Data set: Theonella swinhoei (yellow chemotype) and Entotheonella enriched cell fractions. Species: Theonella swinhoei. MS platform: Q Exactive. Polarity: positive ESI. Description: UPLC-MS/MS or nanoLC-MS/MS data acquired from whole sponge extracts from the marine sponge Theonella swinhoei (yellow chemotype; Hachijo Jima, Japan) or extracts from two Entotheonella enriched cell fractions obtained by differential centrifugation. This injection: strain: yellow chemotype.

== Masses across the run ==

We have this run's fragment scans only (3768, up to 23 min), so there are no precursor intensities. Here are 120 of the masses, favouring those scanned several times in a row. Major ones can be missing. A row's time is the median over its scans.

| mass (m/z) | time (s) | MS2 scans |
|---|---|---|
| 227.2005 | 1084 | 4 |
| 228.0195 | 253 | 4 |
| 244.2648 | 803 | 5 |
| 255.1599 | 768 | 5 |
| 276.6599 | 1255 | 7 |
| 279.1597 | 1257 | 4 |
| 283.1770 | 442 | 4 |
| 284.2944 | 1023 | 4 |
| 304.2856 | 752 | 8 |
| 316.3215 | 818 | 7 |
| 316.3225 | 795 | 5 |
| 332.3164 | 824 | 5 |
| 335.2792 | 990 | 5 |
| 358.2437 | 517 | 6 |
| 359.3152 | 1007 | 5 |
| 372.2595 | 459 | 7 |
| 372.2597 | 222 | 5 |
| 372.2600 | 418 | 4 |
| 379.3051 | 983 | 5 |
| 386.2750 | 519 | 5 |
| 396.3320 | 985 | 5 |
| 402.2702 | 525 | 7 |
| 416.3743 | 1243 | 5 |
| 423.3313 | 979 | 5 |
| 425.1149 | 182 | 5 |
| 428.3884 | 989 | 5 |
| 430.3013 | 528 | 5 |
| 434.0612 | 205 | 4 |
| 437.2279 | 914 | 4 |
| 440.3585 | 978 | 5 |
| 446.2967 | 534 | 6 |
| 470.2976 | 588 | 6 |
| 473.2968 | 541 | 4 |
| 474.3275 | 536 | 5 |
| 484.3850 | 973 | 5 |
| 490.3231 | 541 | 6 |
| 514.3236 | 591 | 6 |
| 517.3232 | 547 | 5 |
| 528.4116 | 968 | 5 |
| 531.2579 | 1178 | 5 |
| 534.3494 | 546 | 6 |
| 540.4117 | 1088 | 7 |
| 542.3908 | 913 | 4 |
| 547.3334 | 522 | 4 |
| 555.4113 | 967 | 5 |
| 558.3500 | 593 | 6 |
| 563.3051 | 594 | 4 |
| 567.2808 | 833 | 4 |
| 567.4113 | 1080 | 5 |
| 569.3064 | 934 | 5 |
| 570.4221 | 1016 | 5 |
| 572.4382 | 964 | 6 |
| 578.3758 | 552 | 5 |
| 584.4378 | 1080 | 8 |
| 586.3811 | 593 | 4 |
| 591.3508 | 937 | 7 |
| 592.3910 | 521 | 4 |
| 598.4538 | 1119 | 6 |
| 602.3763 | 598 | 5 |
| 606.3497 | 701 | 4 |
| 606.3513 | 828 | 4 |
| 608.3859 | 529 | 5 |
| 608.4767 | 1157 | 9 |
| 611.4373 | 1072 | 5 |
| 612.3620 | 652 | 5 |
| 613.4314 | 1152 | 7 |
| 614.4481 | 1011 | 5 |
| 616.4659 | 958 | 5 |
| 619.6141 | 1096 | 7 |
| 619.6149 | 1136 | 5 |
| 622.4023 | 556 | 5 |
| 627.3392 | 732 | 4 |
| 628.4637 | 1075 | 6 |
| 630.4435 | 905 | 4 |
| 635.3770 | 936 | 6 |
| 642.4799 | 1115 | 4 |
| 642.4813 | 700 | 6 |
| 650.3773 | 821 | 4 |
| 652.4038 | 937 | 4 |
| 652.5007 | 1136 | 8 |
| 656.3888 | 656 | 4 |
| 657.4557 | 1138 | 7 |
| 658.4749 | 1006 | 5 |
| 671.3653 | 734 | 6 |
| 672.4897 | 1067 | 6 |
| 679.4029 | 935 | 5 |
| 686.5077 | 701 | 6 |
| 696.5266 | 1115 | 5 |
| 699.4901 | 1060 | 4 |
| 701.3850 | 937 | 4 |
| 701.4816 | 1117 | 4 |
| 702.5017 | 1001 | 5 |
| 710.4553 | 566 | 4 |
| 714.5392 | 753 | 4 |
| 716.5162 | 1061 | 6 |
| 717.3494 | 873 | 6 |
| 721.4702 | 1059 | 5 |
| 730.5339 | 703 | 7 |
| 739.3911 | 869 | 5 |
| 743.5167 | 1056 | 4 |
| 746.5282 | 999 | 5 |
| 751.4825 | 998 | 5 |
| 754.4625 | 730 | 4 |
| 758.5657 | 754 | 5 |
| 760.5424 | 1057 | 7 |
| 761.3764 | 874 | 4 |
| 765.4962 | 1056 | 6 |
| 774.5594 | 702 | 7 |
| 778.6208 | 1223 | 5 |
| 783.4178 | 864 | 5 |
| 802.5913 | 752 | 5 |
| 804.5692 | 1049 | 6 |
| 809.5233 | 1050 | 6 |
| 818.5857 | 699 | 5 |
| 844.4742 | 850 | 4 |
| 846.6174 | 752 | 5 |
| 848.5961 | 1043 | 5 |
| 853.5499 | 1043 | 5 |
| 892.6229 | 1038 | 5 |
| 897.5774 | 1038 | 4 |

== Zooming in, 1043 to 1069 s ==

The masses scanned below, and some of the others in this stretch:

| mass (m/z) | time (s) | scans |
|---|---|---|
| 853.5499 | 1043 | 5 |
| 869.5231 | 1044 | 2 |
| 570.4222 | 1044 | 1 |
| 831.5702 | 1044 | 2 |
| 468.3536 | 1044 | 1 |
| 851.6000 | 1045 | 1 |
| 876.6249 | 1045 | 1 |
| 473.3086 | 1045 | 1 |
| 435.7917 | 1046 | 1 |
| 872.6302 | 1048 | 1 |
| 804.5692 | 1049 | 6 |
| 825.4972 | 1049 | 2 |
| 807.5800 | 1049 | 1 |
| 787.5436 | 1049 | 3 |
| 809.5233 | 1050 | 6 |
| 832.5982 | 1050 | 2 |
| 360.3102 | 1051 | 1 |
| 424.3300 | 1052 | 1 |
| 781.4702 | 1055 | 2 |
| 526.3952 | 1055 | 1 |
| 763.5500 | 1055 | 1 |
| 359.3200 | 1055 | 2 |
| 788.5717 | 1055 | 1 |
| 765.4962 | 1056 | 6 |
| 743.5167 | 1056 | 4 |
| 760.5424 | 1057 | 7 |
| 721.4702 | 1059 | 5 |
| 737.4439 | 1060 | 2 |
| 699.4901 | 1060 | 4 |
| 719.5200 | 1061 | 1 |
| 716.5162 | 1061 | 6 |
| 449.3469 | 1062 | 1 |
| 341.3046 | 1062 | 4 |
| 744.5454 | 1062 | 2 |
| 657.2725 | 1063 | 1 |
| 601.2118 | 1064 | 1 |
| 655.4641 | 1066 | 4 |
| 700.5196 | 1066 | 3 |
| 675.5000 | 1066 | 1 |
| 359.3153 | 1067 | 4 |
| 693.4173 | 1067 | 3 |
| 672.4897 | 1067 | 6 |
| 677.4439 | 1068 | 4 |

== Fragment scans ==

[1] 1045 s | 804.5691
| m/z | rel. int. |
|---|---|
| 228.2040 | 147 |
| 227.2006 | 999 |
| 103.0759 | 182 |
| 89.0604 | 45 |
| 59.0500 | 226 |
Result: Likely CCCCCCCCCCCC(=O)OCCOCCOCCOCCOCCOCCOCCOCCOCCOCCOCCOCCOCCOC or a close isomer (C39H78O15, [M+NH4]+).
Peak formulas, by exact mass: 227.2006 = C14H27O2+; 103.0759 = C5H11O2+; 89.0604 = C4H9O2+; 59.0500 = C3H7O+

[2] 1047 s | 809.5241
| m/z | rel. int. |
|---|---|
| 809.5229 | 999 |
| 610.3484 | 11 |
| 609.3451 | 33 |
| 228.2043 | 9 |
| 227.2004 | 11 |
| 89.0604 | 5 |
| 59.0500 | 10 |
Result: Comes out with scan 1, and the two masses fit one molecule, C39H78O15, as [M+NH4]+ there and [M+Na]+ here. [M+Na]+ of C39H78O15; a weak lead is CCCCCCCCCCCC(=O)OCCOCCOCCOCCOCCOCCOCCOCCOCCOCCOCCOCCOCCOC or something close to it. Another ion of the same compound would help confirm this.
Peak formulas, by exact mass: 809.5229 = precursor; 609.3451 = C27H54NaO13+; 227.2004 = C14H27O2+; 89.0604 = C4H9O2+; 59.0500 = C3H7O+

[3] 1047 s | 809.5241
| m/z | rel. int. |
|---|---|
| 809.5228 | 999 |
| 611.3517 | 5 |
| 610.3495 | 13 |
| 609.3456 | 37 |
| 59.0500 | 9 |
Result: Appears at about the same time as scan 1, and together they fit one molecule, C39H78O15, as [M+NH4]+ there and [M+Na]+ here. [M+Na]+ of C39H78O15; a weak lead is CCCCCCCCCCCC(=O)OCCOCCOCCOCCOCCOCCOCCOCCOCCOCCOCCOCCOCCOC or something close to it. Another ion of the same compound would help confirm this.
Peak formulas, by exact mass: 809.5228 = precursor; 609.3456 = C27H54NaO13+; 59.0500 = C3H7O+

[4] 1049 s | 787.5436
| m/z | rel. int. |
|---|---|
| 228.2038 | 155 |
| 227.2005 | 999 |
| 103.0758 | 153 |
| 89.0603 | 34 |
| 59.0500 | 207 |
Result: Appears at about the same time as scan 1, and the two masses fit one molecule, C39H78O15, as [M+NH4]+ there and [M+H]+ here. So this ion is probably C39H79O15+.
Peak formulas, by exact mass: 227.2005 = C14H27O2+; 103.0758 = C5H11O2+; 59.0500 = C3H7O+

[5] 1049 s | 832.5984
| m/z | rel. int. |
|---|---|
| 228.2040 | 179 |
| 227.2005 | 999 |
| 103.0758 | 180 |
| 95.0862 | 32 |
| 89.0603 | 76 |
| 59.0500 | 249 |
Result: Low-mass fragments fit 103.0758 C5H11O2+, 89.0603 C4H9O2+, 59.0500 C3H7O+.

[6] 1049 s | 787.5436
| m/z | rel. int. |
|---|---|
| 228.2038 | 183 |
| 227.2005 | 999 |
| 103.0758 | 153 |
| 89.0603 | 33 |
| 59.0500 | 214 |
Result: Elutes with scan 1, and together they fit one molecule, C39H78O15, as [M+NH4]+ there and [M+H]+ here. So this ion is probably C39H79O15+.
Peak formulas, by exact mass: 227.2005 = C14H27O2+; 103.0758 = C5H11O2+; 59.0500 = C3H7O+

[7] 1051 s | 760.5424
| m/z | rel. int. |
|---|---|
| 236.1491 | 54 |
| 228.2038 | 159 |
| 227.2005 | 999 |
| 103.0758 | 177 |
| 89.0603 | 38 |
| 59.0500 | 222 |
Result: [M+NH4]+ of C37H74O14; a weak lead is CCCCCCCCCCCC(=O)OCCOCCOCCOCCOCCOCCOCCOCCOCCOCCOCCOCCOC or something close to it. Class: Fatty Acyls.
Peak formulas, by exact mass: 236.1491 = C10H22NO5+; 227.2005 = C14H27O2+; 103.0758 = C5H11O2+; 59.0500 = C3H7O+

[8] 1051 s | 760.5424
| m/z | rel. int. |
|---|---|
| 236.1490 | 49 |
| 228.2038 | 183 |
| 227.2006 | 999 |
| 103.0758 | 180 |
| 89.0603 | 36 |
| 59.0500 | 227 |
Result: [M+NH4]+ of C37H74O14; a weak lead is CCCCCCCCCCCC(=O)OCCOCCOCCOCCOCCOCCOCCOCCOCCOCCOCCOCCOC or something close to it. Class: Fatty Acyls.
Peak formulas, by exact mass: 236.1490 = C10H22NO5+; 227.2006 = C14H27O2+; 103.0758 = C5H11O2+; 59.0500 = C3H7O+

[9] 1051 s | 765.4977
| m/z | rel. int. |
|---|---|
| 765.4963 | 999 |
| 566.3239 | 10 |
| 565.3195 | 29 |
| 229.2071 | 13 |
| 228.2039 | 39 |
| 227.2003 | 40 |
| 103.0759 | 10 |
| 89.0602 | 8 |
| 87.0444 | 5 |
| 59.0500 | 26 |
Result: Elutes with scan 7, and the two masses fit one molecule, C37H74O14, as [M+NH4]+ there and [M+Na]+ here. [M+Na]+ of C37H74O14; a weak lead is CCCCCCCCCCCC(=O)OCCOCCOCCOCCOCCOCCOCCOCCOCCOCCOCCOCCOC or something close to it. Class: Fatty Acyls. Another ion of the same compound would help confirm this.
Peak formulas, by exact mass: 765.4963 = precursor; 565.3195 = C25H50NaO12+; 227.2003 = C14H27O2+; 103.0759 = C5H11O2+; 89.0602 = C4H9O2+; 87.0444 = C4H7O2+; 59.0500 = C3H7O+

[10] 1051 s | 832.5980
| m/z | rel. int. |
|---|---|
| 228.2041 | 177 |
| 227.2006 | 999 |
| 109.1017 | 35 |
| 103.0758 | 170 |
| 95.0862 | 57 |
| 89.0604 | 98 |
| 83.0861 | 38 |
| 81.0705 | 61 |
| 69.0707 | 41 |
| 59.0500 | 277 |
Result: Low-mass fragments fit 103.0758 C5H11O2+, 95.0862 C7H11+, 89.0604 C4H9O2+, 81.0705 C6H9+, 59.0500 C3H7O+.

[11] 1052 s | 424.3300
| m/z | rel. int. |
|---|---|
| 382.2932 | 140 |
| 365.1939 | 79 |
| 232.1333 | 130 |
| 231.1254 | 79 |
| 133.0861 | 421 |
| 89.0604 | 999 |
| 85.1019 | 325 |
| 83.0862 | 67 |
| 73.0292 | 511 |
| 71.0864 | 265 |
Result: Likely formula C21H42O7 ([M+NH4]+, ion C21H46NO7+). Class: Carboxylic acids and derivatives.
Candidates for C21H42O7 [M+NH4]+, with the chance of each: 17% CCCCCCCCCCOCCOCCOCCOCCOCCOC=O (in silico); 83% something else
Peak formulas, by exact mass: 89.0604 = C4H9O2+; 85.1019 = C6H13+; 83.0862 = C6H11+; 73.0292 = C3H5O2+; 71.0864 = C5H11+

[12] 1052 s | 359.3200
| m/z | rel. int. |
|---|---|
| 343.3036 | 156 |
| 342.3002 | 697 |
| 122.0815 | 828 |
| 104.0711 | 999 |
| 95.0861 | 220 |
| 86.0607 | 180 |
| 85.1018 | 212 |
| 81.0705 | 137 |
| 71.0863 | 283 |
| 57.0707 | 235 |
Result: Low-mass fragments fit 122.0815 C4H12NO3+, 104.0711 C4H10NO2+, 95.0861 C7H11+, 86.0607 C4H8NO+, 85.1018 C6H13+, 81.0705 C6H9+, 71.0863 C5H11+, 57.0707 C4H9+.

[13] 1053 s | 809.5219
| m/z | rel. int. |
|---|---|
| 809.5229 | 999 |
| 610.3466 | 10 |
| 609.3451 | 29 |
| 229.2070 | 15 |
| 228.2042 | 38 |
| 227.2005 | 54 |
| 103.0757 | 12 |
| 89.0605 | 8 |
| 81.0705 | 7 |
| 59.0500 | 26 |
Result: Appears at about the same time as scan 1, and the two masses fit one molecule, C39H78O15, as [M+NH4]+ there and [M+Na]+ here. [M+Na]+ of C39H78O15; a weak lead is CCCCCCCCCCCC(=O)OCCOCCOCCOCCOCCOCCOCCOCCOCCOCCOCCOCCOCCOC or something close to it. Another ion of the same compound would help confirm this.
Peak formulas, by exact mass: 809.5229 = precursor; 609.3451 = C27H54NaO13+; 227.2005 = C14H27O2+; 103.0757 = C5H11O2+; 89.0605 = C4H9O2+; 81.0705 = C6H9+; 59.0500 = C3H7O+

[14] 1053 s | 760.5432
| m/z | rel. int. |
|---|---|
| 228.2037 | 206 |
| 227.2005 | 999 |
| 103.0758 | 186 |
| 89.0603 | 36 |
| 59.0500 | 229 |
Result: [M+NH4]+ of C37H74O14; a weak lead is CCCCCCCCCCCC(=O)OCCOCCOCCOCCOCCOCCOCCOCCOCCOCCOCCOCCOC or something close to it. Class: Fatty Acyls.
Peak formulas, by exact mass: 227.2005 = C14H27O2+; 103.0758 = C5H11O2+; 59.0500 = C3H7O+

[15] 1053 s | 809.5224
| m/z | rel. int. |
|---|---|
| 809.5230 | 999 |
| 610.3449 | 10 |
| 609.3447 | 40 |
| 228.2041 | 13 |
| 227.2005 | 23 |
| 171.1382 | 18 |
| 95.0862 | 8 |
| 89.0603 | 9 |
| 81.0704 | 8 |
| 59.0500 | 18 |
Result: Comes out with scan 1, and together they fit one molecule, C39H78O15, as [M+NH4]+ there and [M+Na]+ here. The ion is then C39H78NaO15+.
Peak formulas, by exact mass: 809.5230 = precursor; 609.3447 = C27H54NaO13+; 227.2005 = C14H27O2+; 171.1382 = C10H19O2+; 95.0862 = C7H11+; 89.0603 = C4H9O2+; 81.0704 = C6H9+; 59.0500 = C3H7O+

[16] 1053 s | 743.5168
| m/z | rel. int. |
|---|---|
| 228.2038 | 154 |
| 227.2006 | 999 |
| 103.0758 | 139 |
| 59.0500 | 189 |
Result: Comes out with scan 7, and the two masses fit one molecule, C37H74O14, as [M+NH4]+ there and [M+H]+ here. [M+H]+ of C37H74O14; a weak lead is CCCCCCCCCCCC(=O)OCCOCCOCCOCCOCCOCCOCCOCCOCCOCCOCCOCCOC or something close to it.
Peak formulas, by exact mass: 227.2006 = C14H27O2+; 103.0758 = C5H11O2+; 59.0500 = C3H7O+

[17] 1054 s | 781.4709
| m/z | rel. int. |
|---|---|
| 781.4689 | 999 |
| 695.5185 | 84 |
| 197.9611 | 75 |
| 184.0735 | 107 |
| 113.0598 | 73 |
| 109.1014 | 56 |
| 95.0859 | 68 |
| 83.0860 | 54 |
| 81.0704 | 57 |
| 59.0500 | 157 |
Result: Elutes with scan 7, and together they fit one molecule, C37H74O14, as [M+NH4]+ there and [M+K]+ here. Without that clue: Low-mass fragments fit 109.1014 C8H13+, 95.0859 C7H11+, 83.0860 C6H11+, 81.0704 C6H9+, 59.0500 C3H7O+.

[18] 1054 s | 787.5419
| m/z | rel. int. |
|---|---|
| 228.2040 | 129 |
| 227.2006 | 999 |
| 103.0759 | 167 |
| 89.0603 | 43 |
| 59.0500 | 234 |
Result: Comes out with scan 1, and together they fit one molecule, C39H78O15, as [M+NH4]+ there and [M+H]+ here. That would make the ion C39H79O15+.
Peak formulas, by exact mass: 227.2006 = C14H27O2+; 103.0759 = C5H11O2+; 89.0603 = C4H9O2+; 59.0500 = C3H7O+

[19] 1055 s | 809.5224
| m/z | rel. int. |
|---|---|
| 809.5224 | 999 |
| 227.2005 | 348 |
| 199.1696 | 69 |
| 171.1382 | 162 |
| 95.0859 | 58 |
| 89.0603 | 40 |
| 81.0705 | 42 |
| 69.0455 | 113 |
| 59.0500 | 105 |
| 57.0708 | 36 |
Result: Elutes with scan 1, and together they fit one molecule, C39H78O15, as [M+NH4]+ there and [M+Na]+ here. The ion is then C39H78NaO15+.
Peak formulas, by exact mass: 809.5224 = precursor; 227.2005 = C14H27O2+; 199.1696 = C12H23O2+; 171.1382 = C10H19O2+; 95.0859 = C7H11+; 89.0603 = C4H9O2+; 81.0705 = C6H9+; 59.0500 = C3H7O+; 57.0708 = C4H9+

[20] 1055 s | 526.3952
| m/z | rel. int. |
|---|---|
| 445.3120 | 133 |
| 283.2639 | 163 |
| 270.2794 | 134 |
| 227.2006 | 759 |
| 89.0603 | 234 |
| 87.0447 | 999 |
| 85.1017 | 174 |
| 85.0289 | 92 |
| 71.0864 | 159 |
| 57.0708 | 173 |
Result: Formula candidates: C26H56NO9+ 0.54. The first would be C26H52O9 as [M+NH4]+. Assuming C26H56NO9+: peaks explained: 283.2639 C18H35O2+, 270.2794 C17H36NO+, 227.2006 C14H27O2+, 89.0603 C4H9O2+, 87.0447 C4H7O2+, 85.1017 C6H13+, 85.0289 C4H5O2+, 71.0864 C5H11+, 57.0708 C4H9+.

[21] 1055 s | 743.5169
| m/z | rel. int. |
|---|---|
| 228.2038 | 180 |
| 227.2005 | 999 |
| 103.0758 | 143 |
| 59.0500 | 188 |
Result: Comes out with scan 7, and together they fit one molecule, C37H74O14, as [M+NH4]+ there and [M+H]+ here. [M+H]+ of C37H74O14; a weak lead is CCCCCCCCCCCC(=O)OCCOCCOCCOCCOCCOCCOCCOCCOCCOCCOCCOCCOC or something close to it.
Peak formulas, by exact mass: 227.2005 = C14H27O2+; 103.0758 = C5H11O2+; 59.0500 = C3H7O+

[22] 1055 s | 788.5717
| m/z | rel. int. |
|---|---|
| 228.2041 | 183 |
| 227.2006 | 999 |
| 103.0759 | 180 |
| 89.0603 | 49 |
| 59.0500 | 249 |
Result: Low-mass fragments fit 103.0759 C5H11O2+, 59.0500 C3H7O+.

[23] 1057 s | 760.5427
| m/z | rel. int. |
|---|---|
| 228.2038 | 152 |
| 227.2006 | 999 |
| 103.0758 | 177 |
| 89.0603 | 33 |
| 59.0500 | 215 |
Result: [M+NH4]+ of C37H74O14; a weak lead is CCCCCCCCCCCC(=O)OCCOCCOCCOCCOCCOCCOCCOCCOCCOCCOCCOCCOC or something close to it. Class: Fatty Acyls.
Peak formulas, by exact mass: 227.2006 = C14H27O2+; 103.0758 = C5H11O2+; 59.0500 = C3H7O+

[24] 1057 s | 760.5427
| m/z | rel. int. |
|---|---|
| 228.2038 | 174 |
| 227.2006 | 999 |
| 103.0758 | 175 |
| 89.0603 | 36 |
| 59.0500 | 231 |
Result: [M+NH4]+ of C37H74O14; a weak lead is CCCCCCCCCCCC(=O)OCCOCCOCCOCCOCCOCCOCCOCCOCCOCCOCCOCCOC or something close to it. Class: Fatty Acyls.
Peak formulas, by exact mass: 227.2006 = C14H27O2+; 103.0758 = C5H11O2+; 59.0500 = C3H7O+

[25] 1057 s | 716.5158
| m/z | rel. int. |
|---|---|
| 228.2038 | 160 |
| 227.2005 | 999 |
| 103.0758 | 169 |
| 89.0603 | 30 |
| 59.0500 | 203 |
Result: [M+NH4]+ of C35H70O13; a weak lead is CCCCCCCCCCCC(=O)OCCOCCOCCOCCOCCOCCOCCOCCOCCOCCOCCOC or something close to it.
Peak formulas, by exact mass: 227.2005 = C14H27O2+; 103.0758 = C5H11O2+; 59.0500 = C3H7O+

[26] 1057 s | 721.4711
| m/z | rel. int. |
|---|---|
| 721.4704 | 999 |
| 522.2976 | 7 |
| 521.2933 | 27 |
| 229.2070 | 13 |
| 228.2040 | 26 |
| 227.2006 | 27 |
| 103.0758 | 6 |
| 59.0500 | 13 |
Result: Comes out with scan 25, and together they fit one molecule, C35H70O13, as [M+NH4]+ there and [M+Na]+ here. [M+Na]+ of C35H70O13; a weak lead is CCCCCCCCCCCC(=O)OCCOCCOCCOCCOCCOCCOCCOCCOCCOCCOCCOC or something close to it. Another ion of the same compound would help confirm this.
Peak formulas, by exact mass: 721.4704 = precursor; 521.2933 = C23H46NaO11+; 227.2006 = C14H27O2+; 103.0758 = C5H11O2+; 59.0500 = C3H7O+

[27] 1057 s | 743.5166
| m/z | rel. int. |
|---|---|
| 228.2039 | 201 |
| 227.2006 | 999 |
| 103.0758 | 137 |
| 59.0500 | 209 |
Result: Appears at about the same time as scan 7, and together they fit one molecule, C37H74O14, as [M+NH4]+ there and [M+H]+ here. [M+H]+ of C37H74O14; a weak lead is CCCCCCCCCCCC(=O)OCCOCCOCCOCCOCCOCCOCCOCCOCCOCCOCCOCCOC or something close to it.
Peak formulas, by exact mass: 227.2006 = C14H27O2+; 103.0758 = C5H11O2+; 59.0500 = C3H7O+

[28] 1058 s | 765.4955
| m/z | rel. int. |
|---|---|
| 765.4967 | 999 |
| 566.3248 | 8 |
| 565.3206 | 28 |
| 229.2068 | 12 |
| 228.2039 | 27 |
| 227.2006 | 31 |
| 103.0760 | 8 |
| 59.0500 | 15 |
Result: Appears at about the same time as scan 7, and the two masses fit one molecule, C37H74O14, as [M+NH4]+ there and [M+Na]+ here. [M+Na]+ of C37H74O14; a weak lead is CCCCCCCCCCCC(=O)OCCOCCOCCOCCOCCOCCOCCOCCOCCOCCOCCOCCOC or something close to it. Class: Fatty Acyls. Another ion of the same compound would help confirm this.
Peak formulas, by exact mass: 765.4967 = precursor; 565.3206 = C25H50NaO12+; 227.2006 = C14H27O2+; 103.0760 = C5H11O2+; 59.0500 = C3H7O+

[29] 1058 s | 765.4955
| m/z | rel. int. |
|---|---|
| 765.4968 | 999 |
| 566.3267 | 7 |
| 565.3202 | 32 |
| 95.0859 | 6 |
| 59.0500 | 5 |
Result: Comes out with scan 7, and together they fit one molecule, C37H74O14, as [M+NH4]+ there and [M+Na]+ here. [M+Na]+ of C37H74O14; a weak lead is CCCCCCCCCCCC(=O)OCCOCCOCCOCCOCCOCCOCCOCCOCCOCCOCCOCCOC or something close to it. Another ion of the same compound would help confirm this.
Peak formulas, by exact mass: 765.4968 = precursor; 565.3202 = C25H50NaO12+; 95.0859 = C7H11+; 59.0500 = C3H7O+

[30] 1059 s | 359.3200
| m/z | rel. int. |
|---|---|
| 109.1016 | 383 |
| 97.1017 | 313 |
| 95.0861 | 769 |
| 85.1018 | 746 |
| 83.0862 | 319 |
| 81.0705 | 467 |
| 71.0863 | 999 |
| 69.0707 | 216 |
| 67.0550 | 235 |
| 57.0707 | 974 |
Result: Low-mass fragments fit 109.1016 C8H13+, 97.1017 C7H13+, 95.0861 C7H11+, 85.1018 C6H13+, 83.0862 C6H11+, 81.0705 C6H9+, 71.0863 C5H11+, 69.0707 C5H9+, 67.0550 C5H7+, 57.0707 C4H9+.

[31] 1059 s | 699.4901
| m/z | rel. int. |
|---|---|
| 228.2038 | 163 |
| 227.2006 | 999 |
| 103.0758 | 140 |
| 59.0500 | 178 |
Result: Appears at about the same time as scan 25, and together they fit one molecule, C35H70O13, as [M+NH4]+ there and [M+H]+ here. [M+H]+ of C35H70O13; a weak lead is CCCCCCCCCCCC(=O)OCCOCCOCCOCCOCCOCCOCCOCCOCCOCCOCCOC or something close to it.
Peak formulas, by exact mass: 227.2006 = C14H27O2+; 103.0758 = C5H11O2+; 59.0500 = C3H7O+

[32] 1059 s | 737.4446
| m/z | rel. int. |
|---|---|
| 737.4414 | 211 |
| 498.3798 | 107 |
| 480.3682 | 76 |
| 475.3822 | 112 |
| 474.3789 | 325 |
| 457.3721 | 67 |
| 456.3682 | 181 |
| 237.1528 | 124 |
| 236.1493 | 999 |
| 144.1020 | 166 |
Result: Elutes with scan 25, and the two masses fit one molecule, C35H70O13, as [M+NH4]+ there and [M+K]+ here. The ion is then C35H70KO13+.

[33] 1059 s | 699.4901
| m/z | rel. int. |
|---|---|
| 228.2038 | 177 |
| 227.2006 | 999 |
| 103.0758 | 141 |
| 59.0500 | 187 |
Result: Appears at about the same time as scan 25, and the two masses fit one molecule, C35H70O13, as [M+NH4]+ there and [M+H]+ here. [M+H]+ of C35H70O13; a weak lead is CCCCCCCCCCCC(=O)OCCOCCOCCOCCOCCOCCOCCOCCOCCOCCOCCOC or something close to it.
Peak formulas, by exact mass: 227.2006 = C14H27O2+; 103.0758 = C5H11O2+; 59.0500 = C3H7O+

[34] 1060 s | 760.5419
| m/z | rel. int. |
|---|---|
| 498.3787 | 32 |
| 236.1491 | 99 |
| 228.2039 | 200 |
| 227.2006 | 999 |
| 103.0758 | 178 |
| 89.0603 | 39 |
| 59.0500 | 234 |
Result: [M+NH4]+ of C37H74O14; a weak lead is CCCCCCCCCCCC(=O)OCCOCCOCCOCCOCCOCCOCCOCCOCCOCCOCCOCCOC or something close to it. Class: Fatty Acyls.
Peak formulas, by exact mass: 236.1491 = C10H22NO5+; 227.2006 = C14H27O2+; 103.0758 = C5H11O2+; 59.0500 = C3H7O+

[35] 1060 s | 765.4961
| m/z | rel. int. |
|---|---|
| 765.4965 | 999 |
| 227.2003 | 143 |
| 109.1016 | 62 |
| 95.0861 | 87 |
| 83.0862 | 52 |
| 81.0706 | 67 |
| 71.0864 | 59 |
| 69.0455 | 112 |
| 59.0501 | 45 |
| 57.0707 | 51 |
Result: Elutes with scan 7, and the two masses fit one molecule, C37H74O14, as [M+NH4]+ there and [M+Na]+ here. [M+Na]+ of C37H74O14; a weak lead is CCCCCCCCCCCC(=O)OCCOCCOCCOCCOCCOCCOCCOCCOCCOCCOCCOCCOC or something close to it. Class: Fatty Acyls. Another ion of the same compound would help confirm this.
Peak formulas, by exact mass: 765.4965 = precursor; 227.2003 = C14H27O2+; 109.1016 = C8H13+; 95.0861 = C7H11+; 83.0862 = C6H11+; 81.0706 = C6H9+; 71.0864 = C5H11+; 59.0501 = C3H7O+; 57.0707 = C4H9+

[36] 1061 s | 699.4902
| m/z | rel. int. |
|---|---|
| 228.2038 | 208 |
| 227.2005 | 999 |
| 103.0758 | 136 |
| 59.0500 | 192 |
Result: Elutes with scan 25, and the two masses fit one molecule, C35H70O13, as [M+NH4]+ there and [M+H]+ here. [M+H]+ of C35H70O13; a weak lead is CCCCCCCCCCCC(=O)OCCOCCOCCOCCOCCOCCOCCOCCOCCOCCOCCOC or something close to it.
Peak formulas, by exact mass: 227.2005 = C14H27O2+; 103.0758 = C5H11O2+; 59.0500 = C3H7O+

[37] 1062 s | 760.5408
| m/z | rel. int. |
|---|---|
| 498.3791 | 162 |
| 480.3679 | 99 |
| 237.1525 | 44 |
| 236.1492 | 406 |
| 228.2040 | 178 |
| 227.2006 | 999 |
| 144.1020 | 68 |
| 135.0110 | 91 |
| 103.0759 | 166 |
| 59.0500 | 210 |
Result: Ion formula C37H78NO14+; adduct and structure open. Class: Fatty Acyls.
Peak formulas, by exact mass: 236.1492 = C10H22NO5+; 227.2006 = C14H27O2+; 103.0759 = C5H11O2+; 59.0500 = C3H7O+

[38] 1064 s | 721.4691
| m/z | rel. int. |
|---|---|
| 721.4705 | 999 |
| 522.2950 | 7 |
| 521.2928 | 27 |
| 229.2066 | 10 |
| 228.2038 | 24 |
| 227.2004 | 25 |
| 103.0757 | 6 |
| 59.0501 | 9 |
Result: Elutes with scan 25, and the two masses fit one molecule, C35H70O13, as [M+NH4]+ there and [M+Na]+ here. [M+Na]+ of C35H70O13; a weak lead is CCCCCCCCCCCC(=O)OCCOCCOCCOCCOCCOCCOCCOCCOCCOCCOCCOC or something close to it. Another ion of the same compound would help confirm this.
Peak formulas, by exact mass: 721.4705 = precursor; 521.2928 = C23H46NaO11+; 227.2004 = C14H27O2+; 103.0757 = C5H11O2+; 59.0501 = C3H7O+

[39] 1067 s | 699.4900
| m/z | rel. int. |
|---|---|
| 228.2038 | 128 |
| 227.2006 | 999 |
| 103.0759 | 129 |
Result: Appears at about the same time as scan 25, and the two masses fit one molecule, C35H70O13, as [M+NH4]+ there and [M+H]+ here. The ion is then C35H71O13+.
Candidates for C35H70O13 [M+H]+, with the chance of each: 14% CCCCCCCCCCCC(=O)OCCOCCOCCOCCOCCOCCOCCOCCOCCOCCOCCOC; 86% something else
Peak formulas, by exact mass: 227.2006 = C14H27O2+; 103.0759 = C5H11O2+

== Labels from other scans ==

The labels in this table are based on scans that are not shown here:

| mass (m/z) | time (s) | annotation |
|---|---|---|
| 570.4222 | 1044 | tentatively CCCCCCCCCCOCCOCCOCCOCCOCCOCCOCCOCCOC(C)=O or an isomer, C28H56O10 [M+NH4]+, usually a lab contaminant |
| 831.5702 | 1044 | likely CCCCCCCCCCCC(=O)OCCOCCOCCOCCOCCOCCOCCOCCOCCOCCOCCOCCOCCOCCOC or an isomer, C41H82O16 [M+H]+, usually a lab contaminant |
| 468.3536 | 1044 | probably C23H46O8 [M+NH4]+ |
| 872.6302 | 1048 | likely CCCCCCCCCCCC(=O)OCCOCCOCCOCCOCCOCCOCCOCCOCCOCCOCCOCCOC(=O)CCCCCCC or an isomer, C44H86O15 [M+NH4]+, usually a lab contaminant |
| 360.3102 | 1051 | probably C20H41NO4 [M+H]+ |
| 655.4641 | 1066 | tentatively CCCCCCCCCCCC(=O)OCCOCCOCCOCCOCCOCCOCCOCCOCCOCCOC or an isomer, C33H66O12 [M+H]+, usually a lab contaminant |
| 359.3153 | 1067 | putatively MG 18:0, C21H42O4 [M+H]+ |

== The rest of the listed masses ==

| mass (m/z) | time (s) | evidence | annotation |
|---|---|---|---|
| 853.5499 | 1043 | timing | probably [M+Na]+ of the molecule that gives 831.5702 (C41H82O16), usually a lab contaminant |
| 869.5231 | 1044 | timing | probably [M+K]+ of the molecule that gives 831.5702 (C41H82O16), usually a lab contaminant |
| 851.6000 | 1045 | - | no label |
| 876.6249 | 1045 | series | likely a PEG-type polymer or detergent, one of a series with steps of C2H4O |
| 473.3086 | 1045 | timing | probably [M+Na]+ of the molecule that gives 468.3536 (C23H46O8) |
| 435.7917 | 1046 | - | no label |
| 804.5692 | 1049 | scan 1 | likely CCCCCCCCCCCC(=O)OCCOCCOCCOCCOCCOCCOCCOCCOCCOCCOCCOCCOCCOC or an isomer, C39H78O15 [M+NH4]+, usually a lab contaminant |
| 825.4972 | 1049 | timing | probably [M+K]+ of the molecule that gives 804.5692 (C39H78O15), usually a lab contaminant |
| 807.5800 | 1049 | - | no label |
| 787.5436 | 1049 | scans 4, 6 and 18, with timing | probably [M+H]+ of the molecule that gives 804.5692 (C39H78O15), usually a lab contaminant |
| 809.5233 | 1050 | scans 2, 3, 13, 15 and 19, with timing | probably [M+Na]+ of the molecule that gives 804.5692 (C39H78O15), usually a lab contaminant |
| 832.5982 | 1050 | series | likely a PEG-type polymer or detergent, one of a series with steps of C2H4O |
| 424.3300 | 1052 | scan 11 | probably C21H42O7 [M+NH4]+ |
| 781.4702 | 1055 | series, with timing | probably [M+K]+ of the molecule that gives 743.5167 (C37H74O14), usually a lab contaminant |
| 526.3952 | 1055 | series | likely a PEG-type polymer or detergent, one of a series with steps of C2H4O |
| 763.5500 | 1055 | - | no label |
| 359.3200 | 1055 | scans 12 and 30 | no label |
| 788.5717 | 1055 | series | likely a PEG-type polymer or detergent, one of a series with steps of C2H4O |
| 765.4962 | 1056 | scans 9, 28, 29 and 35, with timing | probably [M+Na]+ of the molecule that gives 743.5167 (C37H74O14), usually a lab contaminant |
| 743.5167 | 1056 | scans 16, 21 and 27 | tentatively CCCCCCCCCCCC(=O)OCCOCCOCCOCCOCCOCCOCCOCCOCCOCCOCCOCCOC or an isomer, C37H74O14 [M+H]+, usually a lab contaminant |
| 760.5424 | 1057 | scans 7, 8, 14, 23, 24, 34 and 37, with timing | probably [M+NH4]+ of the molecule that gives 743.5167 (C37H74O14), usually a lab contaminant |
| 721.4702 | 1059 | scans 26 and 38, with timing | probably [M+Na]+ of the molecule that gives 699.4901 (C35H70O13), usually a lab contaminant |
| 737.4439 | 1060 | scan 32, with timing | probably [M+K]+ of the molecule that gives 699.4901 (C35H70O13), usually a lab contaminant |
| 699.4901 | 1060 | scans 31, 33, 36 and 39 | tentatively CCCCCCCCCCCC(=O)OCCOCCOCCOCCOCCOCCOCCOCCOCCOCCOCCOC or an isomer, C35H70O13 [M+H]+, usually a lab contaminant |
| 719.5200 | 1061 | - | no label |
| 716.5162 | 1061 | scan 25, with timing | probably [M+NH4]+ of the molecule that gives 699.4901 (C35H70O13), usually a lab contaminant |
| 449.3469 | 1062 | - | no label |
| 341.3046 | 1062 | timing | probably [M+H-H2O]+ of the molecule that gives 359.3153 (putatively MG 18:0) |
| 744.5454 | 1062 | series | likely a PEG-type polymer or detergent, one of a series with steps of C2H4O |
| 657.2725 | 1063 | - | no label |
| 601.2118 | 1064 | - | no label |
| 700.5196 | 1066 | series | likely a PEG-type polymer or detergent, one of a series with steps of C2H4O |
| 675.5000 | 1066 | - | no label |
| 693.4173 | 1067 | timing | probably [M+K]+ of the molecule that gives 655.4641 (C33H66O12), usually a lab contaminant |
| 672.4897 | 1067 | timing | probably [M+NH4]+ of the molecule that gives 655.4641 (C33H66O12), usually a lab contaminant |
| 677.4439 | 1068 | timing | probably [M+Na]+ of the molecule that gives 655.4641 (C33H66O12), usually a lab contaminant |

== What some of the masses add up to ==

- At 1044 s, 3 masses probably come from one molecule, likely CCCCCCCCCCCC(=O)OCCOCCOCCOCCOCCOCCOCCOCCOCCOCCOCCOCCOCCOCCOC or an isomer (C41H82O16), usually a lab contaminant: 831.5702 [M+H]+, 853.5499 [M+Na]+ and 869.5231 [M+K]+.
- At 1044 s, 2 masses probably come from one molecule, C23H46O8: 468.3536 [M+NH4]+ and 473.3086 [M+Na]+.
- At 1049 s, 4 masses probably come from one molecule, likely CCCCCCCCCCCC(=O)OCCOCCOCCOCCOCCOCCOCCOCCOCCOCCOCCOCCOCCOC or an isomer (C39H78O15), usually a lab contaminant: 804.5692 [M+NH4]+, 787.5436 [M+H]+, 809.5233 [M+Na]+ and 825.4972 [M+K]+.
- At 1056 s, 4 masses probably come from one molecule, tentatively CCCCCCCCCCCC(=O)OCCOCCOCCOCCOCCOCCOCCOCCOCCOCCOCCOCCOC or an isomer (C37H74O14), usually a lab contaminant: 743.5167 [M+H]+, 765.4962 [M+Na]+, 760.5424 [M+NH4]+ and 781.4702 [M+K]+.
- At 1060 s, 4 masses probably come from one molecule, tentatively CCCCCCCCCCCC(=O)OCCOCCOCCOCCOCCOCCOCCOCCOCCOCCOCCOC or an isomer (C35H70O13), usually a lab contaminant: 699.4901 [M+H]+, 721.4702 [M+Na]+, 716.5162 [M+NH4]+ and 737.4439 [M+K]+.
- At 1066 s, 4 masses probably come from one molecule, tentatively CCCCCCCCCCCC(=O)OCCOCCOCCOCCOCCOCCOCCOCCOCCOCCOC or an isomer (C33H66O12), usually a lab contaminant: 655.4641 [M+H]+, 677.4439 [M+Na]+, 672.4897 [M+NH4]+ and 693.4173 [M+K]+.
- At 1067 s, 2 masses probably come from one molecule, putatively MG 18:0 (C21H42O4): 359.3153 [M+H]+ and 341.3046 [M+H-H2O]+.